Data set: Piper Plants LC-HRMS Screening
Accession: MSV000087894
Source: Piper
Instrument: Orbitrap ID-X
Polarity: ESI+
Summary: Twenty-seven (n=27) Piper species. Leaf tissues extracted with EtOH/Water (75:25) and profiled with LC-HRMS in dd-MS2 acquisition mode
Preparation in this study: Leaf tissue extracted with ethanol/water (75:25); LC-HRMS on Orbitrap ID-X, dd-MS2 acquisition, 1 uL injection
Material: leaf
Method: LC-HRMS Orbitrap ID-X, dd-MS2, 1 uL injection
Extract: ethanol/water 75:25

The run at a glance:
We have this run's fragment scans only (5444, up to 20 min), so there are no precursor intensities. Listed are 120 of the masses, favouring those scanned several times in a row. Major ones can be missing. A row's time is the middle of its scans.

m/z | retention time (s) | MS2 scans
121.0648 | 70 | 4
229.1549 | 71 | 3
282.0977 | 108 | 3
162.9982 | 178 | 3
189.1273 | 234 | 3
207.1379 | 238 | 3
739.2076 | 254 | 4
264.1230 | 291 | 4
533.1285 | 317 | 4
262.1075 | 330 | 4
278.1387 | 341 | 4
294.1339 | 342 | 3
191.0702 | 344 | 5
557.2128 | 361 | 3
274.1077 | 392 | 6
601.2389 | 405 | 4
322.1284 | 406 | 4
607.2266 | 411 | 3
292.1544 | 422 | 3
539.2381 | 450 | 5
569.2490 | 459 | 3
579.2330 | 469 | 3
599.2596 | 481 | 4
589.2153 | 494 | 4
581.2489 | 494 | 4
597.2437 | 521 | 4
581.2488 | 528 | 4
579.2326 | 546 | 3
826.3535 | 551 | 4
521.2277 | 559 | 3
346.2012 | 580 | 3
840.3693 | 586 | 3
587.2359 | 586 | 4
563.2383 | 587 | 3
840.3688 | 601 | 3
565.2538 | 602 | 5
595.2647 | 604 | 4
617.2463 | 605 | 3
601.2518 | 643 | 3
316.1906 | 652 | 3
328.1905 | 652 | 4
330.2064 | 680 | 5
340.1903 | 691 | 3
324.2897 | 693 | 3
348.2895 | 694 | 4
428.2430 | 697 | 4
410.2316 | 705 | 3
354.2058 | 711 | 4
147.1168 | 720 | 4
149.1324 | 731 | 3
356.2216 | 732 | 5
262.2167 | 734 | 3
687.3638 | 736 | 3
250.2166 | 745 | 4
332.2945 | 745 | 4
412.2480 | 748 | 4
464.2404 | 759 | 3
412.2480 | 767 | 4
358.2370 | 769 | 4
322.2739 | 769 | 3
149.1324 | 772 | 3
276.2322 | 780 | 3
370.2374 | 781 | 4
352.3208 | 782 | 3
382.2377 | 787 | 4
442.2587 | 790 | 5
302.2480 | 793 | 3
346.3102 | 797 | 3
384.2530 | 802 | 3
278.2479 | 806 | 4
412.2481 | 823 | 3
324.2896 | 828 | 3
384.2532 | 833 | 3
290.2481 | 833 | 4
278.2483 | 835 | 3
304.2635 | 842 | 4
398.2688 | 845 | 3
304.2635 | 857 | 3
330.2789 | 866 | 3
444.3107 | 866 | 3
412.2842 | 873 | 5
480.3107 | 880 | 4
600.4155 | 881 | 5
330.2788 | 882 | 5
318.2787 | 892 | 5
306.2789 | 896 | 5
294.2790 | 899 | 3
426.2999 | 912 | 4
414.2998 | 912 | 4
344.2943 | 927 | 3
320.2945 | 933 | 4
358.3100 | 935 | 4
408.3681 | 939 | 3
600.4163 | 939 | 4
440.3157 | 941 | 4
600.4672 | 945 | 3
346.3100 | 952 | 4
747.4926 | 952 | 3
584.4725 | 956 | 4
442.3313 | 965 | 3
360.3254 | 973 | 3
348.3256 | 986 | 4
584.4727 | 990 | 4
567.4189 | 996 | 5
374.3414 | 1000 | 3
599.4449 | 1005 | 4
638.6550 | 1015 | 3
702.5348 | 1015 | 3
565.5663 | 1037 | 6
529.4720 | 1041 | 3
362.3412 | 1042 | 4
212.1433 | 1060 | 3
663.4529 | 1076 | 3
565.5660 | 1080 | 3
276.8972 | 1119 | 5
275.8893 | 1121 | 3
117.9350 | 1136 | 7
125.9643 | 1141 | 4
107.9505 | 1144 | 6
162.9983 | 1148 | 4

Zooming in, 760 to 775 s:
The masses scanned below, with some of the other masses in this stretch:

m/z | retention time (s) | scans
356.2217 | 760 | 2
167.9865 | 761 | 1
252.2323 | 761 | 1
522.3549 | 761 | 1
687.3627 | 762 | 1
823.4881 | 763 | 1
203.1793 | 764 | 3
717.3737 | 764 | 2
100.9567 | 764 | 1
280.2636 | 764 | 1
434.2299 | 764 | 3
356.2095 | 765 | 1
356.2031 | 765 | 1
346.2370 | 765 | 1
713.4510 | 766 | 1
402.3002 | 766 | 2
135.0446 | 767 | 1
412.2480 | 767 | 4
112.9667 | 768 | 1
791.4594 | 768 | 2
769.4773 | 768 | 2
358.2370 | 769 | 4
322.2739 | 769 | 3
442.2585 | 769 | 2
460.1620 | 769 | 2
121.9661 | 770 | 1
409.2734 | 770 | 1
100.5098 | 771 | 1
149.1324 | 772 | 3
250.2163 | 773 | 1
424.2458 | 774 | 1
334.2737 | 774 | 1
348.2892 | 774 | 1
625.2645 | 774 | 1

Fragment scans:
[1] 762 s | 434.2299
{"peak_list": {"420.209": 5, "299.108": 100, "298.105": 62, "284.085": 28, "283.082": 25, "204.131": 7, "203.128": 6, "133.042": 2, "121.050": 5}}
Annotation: Tentative composition C25H33NNaO4+. A better scan would help confirm this. Some main peaks are unassigned, so the spectrum may be mixed.

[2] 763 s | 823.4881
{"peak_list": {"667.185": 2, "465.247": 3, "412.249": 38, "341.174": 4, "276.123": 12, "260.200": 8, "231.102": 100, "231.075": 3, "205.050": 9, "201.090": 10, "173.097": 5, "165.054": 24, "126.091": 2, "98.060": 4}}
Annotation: Tentative composition C50H67N2O8+. Another ion of the same compound would help confirm this. Confidence 0.59.
Annotated peaks: 412.249 C25H34NO4+ | 276.123 C15H18NO4+ | 260.200 C17H26NO+ | 231.102 C14H15O3+ | 205.050 C11H9O4+ | 201.090 C13H13O2+ | 173.097 C12H13O+ | 165.054 C9H9O3+ | 98.060 C5H8NO+

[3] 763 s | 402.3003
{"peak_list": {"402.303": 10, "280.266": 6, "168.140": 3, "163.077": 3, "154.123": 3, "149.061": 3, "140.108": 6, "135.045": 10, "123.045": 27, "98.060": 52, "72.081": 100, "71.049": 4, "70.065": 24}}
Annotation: C25H40NO3+; most likely C25H39NO3 as [M+H]+. No structure assigned. Confidence 0.74.
Annotated peaks: 402.303 precursor | 123.045 C7H7O2+ | 98.060 C5H8NO+ | 72.081 C4H10N+ | 70.065 C4H8N+

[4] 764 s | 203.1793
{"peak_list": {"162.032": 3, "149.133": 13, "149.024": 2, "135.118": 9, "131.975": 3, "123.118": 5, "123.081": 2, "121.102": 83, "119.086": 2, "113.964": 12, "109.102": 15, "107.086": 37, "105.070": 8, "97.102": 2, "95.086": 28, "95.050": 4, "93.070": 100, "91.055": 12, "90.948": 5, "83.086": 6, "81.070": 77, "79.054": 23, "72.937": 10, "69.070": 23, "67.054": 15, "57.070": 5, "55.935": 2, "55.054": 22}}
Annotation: Composition C15H23+; not identified further. Confidence 1.00.
Annotated peaks: 135.118 C10H15+ (loss of C5H8) | 121.102 C9H13+ (loss of C6H10) | 109.102 C8H13+ (loss of C7H10) | 107.086 C8H11+ (loss of C7H12) | 105.070 C8H9+ (loss of C7H14) | 95.086 C7H11+ (loss of C8H12) | 93.070 C7H9+ (loss of C8H14) | 91.055 C7H7+ (loss of C8H16) | 83.086 C6H11+ (loss of C9H12) | 81.070 C6H9+ (loss of C9H14) | 79.054 C6H7+ (loss of C9H16) | 69.070 C5H9+ (loss of C10H14) | 67.054 C5H7+ (loss of C10H16) | 57.070 C4H9+ (loss of C11H14) | 55.054 C4H7+ (loss of C11H16)

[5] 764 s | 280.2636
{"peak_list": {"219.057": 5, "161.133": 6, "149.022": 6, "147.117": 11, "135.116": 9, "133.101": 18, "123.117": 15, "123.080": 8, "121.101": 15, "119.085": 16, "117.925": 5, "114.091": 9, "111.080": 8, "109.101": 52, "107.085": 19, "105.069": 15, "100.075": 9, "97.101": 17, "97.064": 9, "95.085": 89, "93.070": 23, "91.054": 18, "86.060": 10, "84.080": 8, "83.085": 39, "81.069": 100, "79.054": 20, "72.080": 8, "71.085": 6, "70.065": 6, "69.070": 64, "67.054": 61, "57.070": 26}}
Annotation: Composition C18H34NO+; not identified further. Confidence 1.00. Likely class: Fatty Acyls.
Annotated peaks: 147.117 C11H15+ | 135.116 C10H15+ (loss of C8H19NO) | 133.101 C10H13+ | 123.117 C9H15+ (loss of C9H19NO) | 123.080 C8H11O+ (loss of C10H23N) | 121.101 C9H13+ (loss of C9H21NO) | 119.085 C9H11+ | 114.091 C6H12NO+ (loss of C12H22) | 111.080 C7H11O+ (loss of C11H23N) | 109.101 C8H13+ (loss of C10H21NO) | 107.085 C8H11+ (loss of C10H23NO) | 105.069 C8H9+ | 100.075 C5H10NO+ (loss of C13H24) | 97.101 C7H13+ (loss of C11H21NO) | 97.064 C6H9O+ (loss of C12H25N) | 95.085 C7H11+ (loss of C11H23NO) | 93.070 C7H9+ (loss of C11H25NO) | 91.054 C7H7+ | 86.060 C4H8NO+ (loss of C14H26) | 84.080 C5H10N+ (loss of C13H24O) | 83.085 C6H11+ (loss of C12H23NO) | 81.069 C6H9+ (loss of C12H25NO) | 79.054 C6H7+ | 72.080 C4H10N+ | 71.085 C5H11+ | 70.065 C4H8N+ | 69.070 C5H9+ | 67.054 C5H7+ | 57.070 C4H9+

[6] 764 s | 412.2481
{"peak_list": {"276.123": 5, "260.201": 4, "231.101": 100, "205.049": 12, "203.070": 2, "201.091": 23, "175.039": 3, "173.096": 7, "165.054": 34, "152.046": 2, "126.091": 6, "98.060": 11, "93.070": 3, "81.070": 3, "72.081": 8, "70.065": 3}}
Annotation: Composition C25H34NO4+; not identified further. Confidence 0.99.
Annotated peaks: 276.123 C15H18NO4+ (loss of C10H16) | 231.101 C14H15O3+ (loss of C11H19NO) | 205.049 C11H9O4+ | 201.091 C13H13O2+ | 173.096 C12H13O+ | 165.054 C9H9O3+ | 126.091 C7H12NO+ | 98.060 C5H8NO+ | 72.081 C4H10N+

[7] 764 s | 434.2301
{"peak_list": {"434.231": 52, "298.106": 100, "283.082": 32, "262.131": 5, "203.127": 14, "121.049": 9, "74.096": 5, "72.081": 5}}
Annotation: C25H33NNaO4+; most likely C25H33NO4 as [M+Na]+. No structure assigned.

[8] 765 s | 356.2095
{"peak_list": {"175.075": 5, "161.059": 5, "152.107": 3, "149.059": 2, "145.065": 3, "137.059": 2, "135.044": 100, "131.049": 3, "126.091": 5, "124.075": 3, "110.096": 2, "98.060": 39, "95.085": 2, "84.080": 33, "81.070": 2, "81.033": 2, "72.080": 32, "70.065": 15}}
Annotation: Small ions: 98.060 C5H8NO+, 84.080 C5H10N+, 72.080 C4H10N+, 70.065 C4H8N+. Often a marker: 84.080 (lysine or pipecolate immonium); isomers are possible. Tentative formulas, best first: C15H34NO6S+ 0.13.

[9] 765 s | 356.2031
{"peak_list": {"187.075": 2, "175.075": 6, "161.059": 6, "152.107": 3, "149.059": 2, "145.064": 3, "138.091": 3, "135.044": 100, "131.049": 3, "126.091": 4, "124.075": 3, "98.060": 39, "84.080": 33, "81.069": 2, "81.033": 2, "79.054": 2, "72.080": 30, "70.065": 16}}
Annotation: Small ions: 98.060 C5H8NO+, 84.080 C5H10N+, 72.080 C4H10N+, 70.065 C4H8N+. Often a marker: 84.080 (lysine or pipecolate immonium), 70.065 (proline immonium); isomers are possible.

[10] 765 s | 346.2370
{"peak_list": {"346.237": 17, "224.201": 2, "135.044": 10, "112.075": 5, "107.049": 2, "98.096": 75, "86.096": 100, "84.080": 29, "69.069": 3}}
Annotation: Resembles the [M+H]+ spectrum of piperettine (O=C(CCCCC=Cc1ccc2c(c1)OCO2)N1CCCCC1, m/z 316.1907); the precursor differs by +C2H6. Likely C21H31NO3, observed as [M+H]+. The formula is firmer than the structure.
Annotated peaks: 346.237 precursor | 224.201 C14H26NO+ (loss of C7H6O2) | 135.044 C8H7O2+ | 112.075 C6H10NO+ | 98.096 C6H12N+ | 86.096 C5H12N+ | 84.080 C5H10N+

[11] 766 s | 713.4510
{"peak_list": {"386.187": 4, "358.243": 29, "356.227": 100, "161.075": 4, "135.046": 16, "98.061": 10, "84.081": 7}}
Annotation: C42H62N2NaO6+; most likely C21H31NO3 as [2M+Na]+. No structure assigned. Confidence 0.91. Likely class: Benzodioxoles. Another ion of the same compound would help confirm this.
Annotated peaks: 84.081 C5H10N+

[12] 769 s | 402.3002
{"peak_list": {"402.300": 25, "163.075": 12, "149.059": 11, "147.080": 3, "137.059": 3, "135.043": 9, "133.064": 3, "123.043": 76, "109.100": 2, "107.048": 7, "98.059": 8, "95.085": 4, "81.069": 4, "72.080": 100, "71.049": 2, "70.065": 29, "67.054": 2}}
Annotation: Composition C25H40NO3+; not identified further. Confidence 0.99.
Annotated peaks: 402.300 precursor | 163.075 C10H11O2+ | 149.059 C9H9O2+ | 135.043 C8H7O2+ | 123.043 C7H7O2+ | 107.048 C7H7O+ | 98.059 C5H8NO+ | 72.080 C4H10N+ | 70.065 C4H8N+

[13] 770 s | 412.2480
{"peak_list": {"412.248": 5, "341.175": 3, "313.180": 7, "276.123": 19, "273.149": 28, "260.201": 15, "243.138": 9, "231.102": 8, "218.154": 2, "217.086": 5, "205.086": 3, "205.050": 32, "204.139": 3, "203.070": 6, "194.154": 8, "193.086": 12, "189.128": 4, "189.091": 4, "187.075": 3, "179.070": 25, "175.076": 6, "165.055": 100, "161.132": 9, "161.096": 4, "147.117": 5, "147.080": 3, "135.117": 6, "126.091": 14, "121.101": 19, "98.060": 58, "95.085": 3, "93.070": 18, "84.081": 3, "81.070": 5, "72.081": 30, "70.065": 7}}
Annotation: Appears at about the same time as scan 7, and the two masses fit one molecule, C25H33NO4, as [M+Na]+ there and [M+H]+ here. That would make the ion C25H34NO4+.
Annotated peaks: 412.248 precursor | 313.180 C20H25O3+ (loss of C5H9NO) | 276.123 C15H18NO4+ (loss of C10H16) | 273.149 C17H21O3+ (loss of C8H13NO) | 260.201 C17H26NO+ (loss of C8H8O3) | 243.138 C16H19O2+ (loss of C9H15NO2) | 231.102 C14H15O3+ (loss of C11H19NO) | 217.086 C13H13O3+ (loss of C12H21NO) | 205.050 C11H9O4+ | 203.070 C12H11O3+ | 194.154 C12H20NO+ | 193.086 C11H13O3+ | 189.128 C13H17O+ | 189.091 C12H13O2+ | 179.070 C10H11O3+ | 175.076 C11H11O2+ | 165.055 C9H9O3+ | 161.132 C12H17+ | 147.117 C11H15+ | 135.117 C10H15+ | 126.091 C7H12NO+ | 121.101 C9H13+ | 98.060 C5H8NO+ | 93.070 C7H9+ | 81.070 C6H9+ | 72.081 C4H10N+ | 70.065 C4H8N+

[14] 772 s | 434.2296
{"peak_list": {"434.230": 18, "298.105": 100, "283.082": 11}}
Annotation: C25H33NNaO4+; most likely C25H33NO4 as [M+Na]+. No structure assigned. Confidence 0.79. Likely class: Quinolines and derivatives.
Annotated peaks: 434.230 precursor | 298.105 C15H17NNaO4+ (loss of C10H16) | 283.082 C14H14NNaO4+•

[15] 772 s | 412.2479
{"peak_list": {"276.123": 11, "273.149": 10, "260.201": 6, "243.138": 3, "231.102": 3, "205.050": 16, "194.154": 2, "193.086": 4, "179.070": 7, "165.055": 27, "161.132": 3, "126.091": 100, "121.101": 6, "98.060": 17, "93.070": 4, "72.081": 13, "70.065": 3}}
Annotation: Elutes with scan 7, and the two masses fit one molecule, C25H33NO4, as [M+Na]+ there and [M+H]+ here. That would make the ion C25H34NO4+.
Annotated peaks: 276.123 C15H18NO4+ (loss of C10H16) | 273.149 C17H21O3+ (loss of C8H13NO) | 260.201 C17H26NO+ (loss of C8H8O3) | 205.050 C11H9O4+ | 179.070 C10H11O3+ | 165.055 C9H9O3+ | 126.091 C7H12NO+ | 121.101 C9H13+ | 98.060 C5H8NO+ | 93.070 C7H9+ | 72.081 C4H10N+

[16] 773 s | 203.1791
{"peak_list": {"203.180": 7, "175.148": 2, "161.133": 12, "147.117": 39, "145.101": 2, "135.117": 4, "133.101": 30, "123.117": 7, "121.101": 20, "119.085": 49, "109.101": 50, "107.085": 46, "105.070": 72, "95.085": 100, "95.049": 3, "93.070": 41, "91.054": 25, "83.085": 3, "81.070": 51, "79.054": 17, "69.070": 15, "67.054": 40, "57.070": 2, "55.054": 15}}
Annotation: Composition C15H23+; not identified further. Confidence 1.00.
Annotated peaks: 203.180 precursor | 161.133 C12H17+ (loss of C3H6) | 147.117 C11H15+ (loss of C4H8) | 133.101 C10H13+ (loss of C5H10) | 123.117 C9H15+ (loss of C6H8) | 121.101 C9H13+ (loss of C6H10) | 119.085 C9H11+ (loss of C6H12) | 109.101 C8H13+ (loss of C7H10) | 107.085 C8H11+ (loss of C7H12) | 105.070 C8H9+ (loss of C7H14) | 95.085 C7H11+ (loss of C8H12) | 93.070 C7H9+ (loss of C8H14) | 91.054 C7H7+ (loss of C8H16) | 81.070 C6H9+ (loss of C9H14) | 79.054 C6H7+ (loss of C9H16) | 69.070 C5H9+ (loss of C10H14) | 67.054 C5H7+ (loss of C10H16) | 55.054 C4H7+ (loss of C11H16)

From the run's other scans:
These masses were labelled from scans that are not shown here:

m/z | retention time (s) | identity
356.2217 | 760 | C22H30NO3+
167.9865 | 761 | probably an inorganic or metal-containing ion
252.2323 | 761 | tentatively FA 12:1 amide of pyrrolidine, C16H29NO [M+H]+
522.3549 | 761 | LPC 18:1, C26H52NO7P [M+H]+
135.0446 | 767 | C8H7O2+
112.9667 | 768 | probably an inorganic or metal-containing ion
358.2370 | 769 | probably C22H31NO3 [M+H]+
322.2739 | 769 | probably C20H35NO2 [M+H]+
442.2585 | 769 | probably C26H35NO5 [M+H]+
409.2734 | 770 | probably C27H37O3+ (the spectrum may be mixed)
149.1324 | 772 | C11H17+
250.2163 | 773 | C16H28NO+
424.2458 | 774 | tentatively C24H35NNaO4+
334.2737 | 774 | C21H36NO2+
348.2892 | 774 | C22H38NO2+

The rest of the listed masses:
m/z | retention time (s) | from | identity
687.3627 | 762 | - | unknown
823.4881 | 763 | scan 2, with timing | probably [2M+H]+ of the molecule that gives 434.2299 (C25H33NO4)
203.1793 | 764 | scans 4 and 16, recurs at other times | C15H23+ (perhaps background, or a peak's tail)
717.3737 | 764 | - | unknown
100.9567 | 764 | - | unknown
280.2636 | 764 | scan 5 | C18H34NO+
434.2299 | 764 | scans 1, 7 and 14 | probably C25H33NO4 [M+Na]+
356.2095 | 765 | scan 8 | unknown
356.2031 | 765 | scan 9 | unknown
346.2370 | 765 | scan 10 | probably C21H31NO3 [M+H]+
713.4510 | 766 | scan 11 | probably C21H31NO3 [2M+Na]+
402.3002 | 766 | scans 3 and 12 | probably C25H39NO3 [M+H]+
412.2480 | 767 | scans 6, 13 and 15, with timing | probably [M+H]+ of the molecule that gives 434.2299 (C25H33NO4)
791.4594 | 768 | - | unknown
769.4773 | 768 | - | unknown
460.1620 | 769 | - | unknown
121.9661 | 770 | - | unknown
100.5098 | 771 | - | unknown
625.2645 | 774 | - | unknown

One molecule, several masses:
- At 764 s, 3 masses probably come from one molecule, C25H33NO4: 434.2299 [M+Na]+, 412.2480 [M+H]+ and 823.4881 [2M+H]+.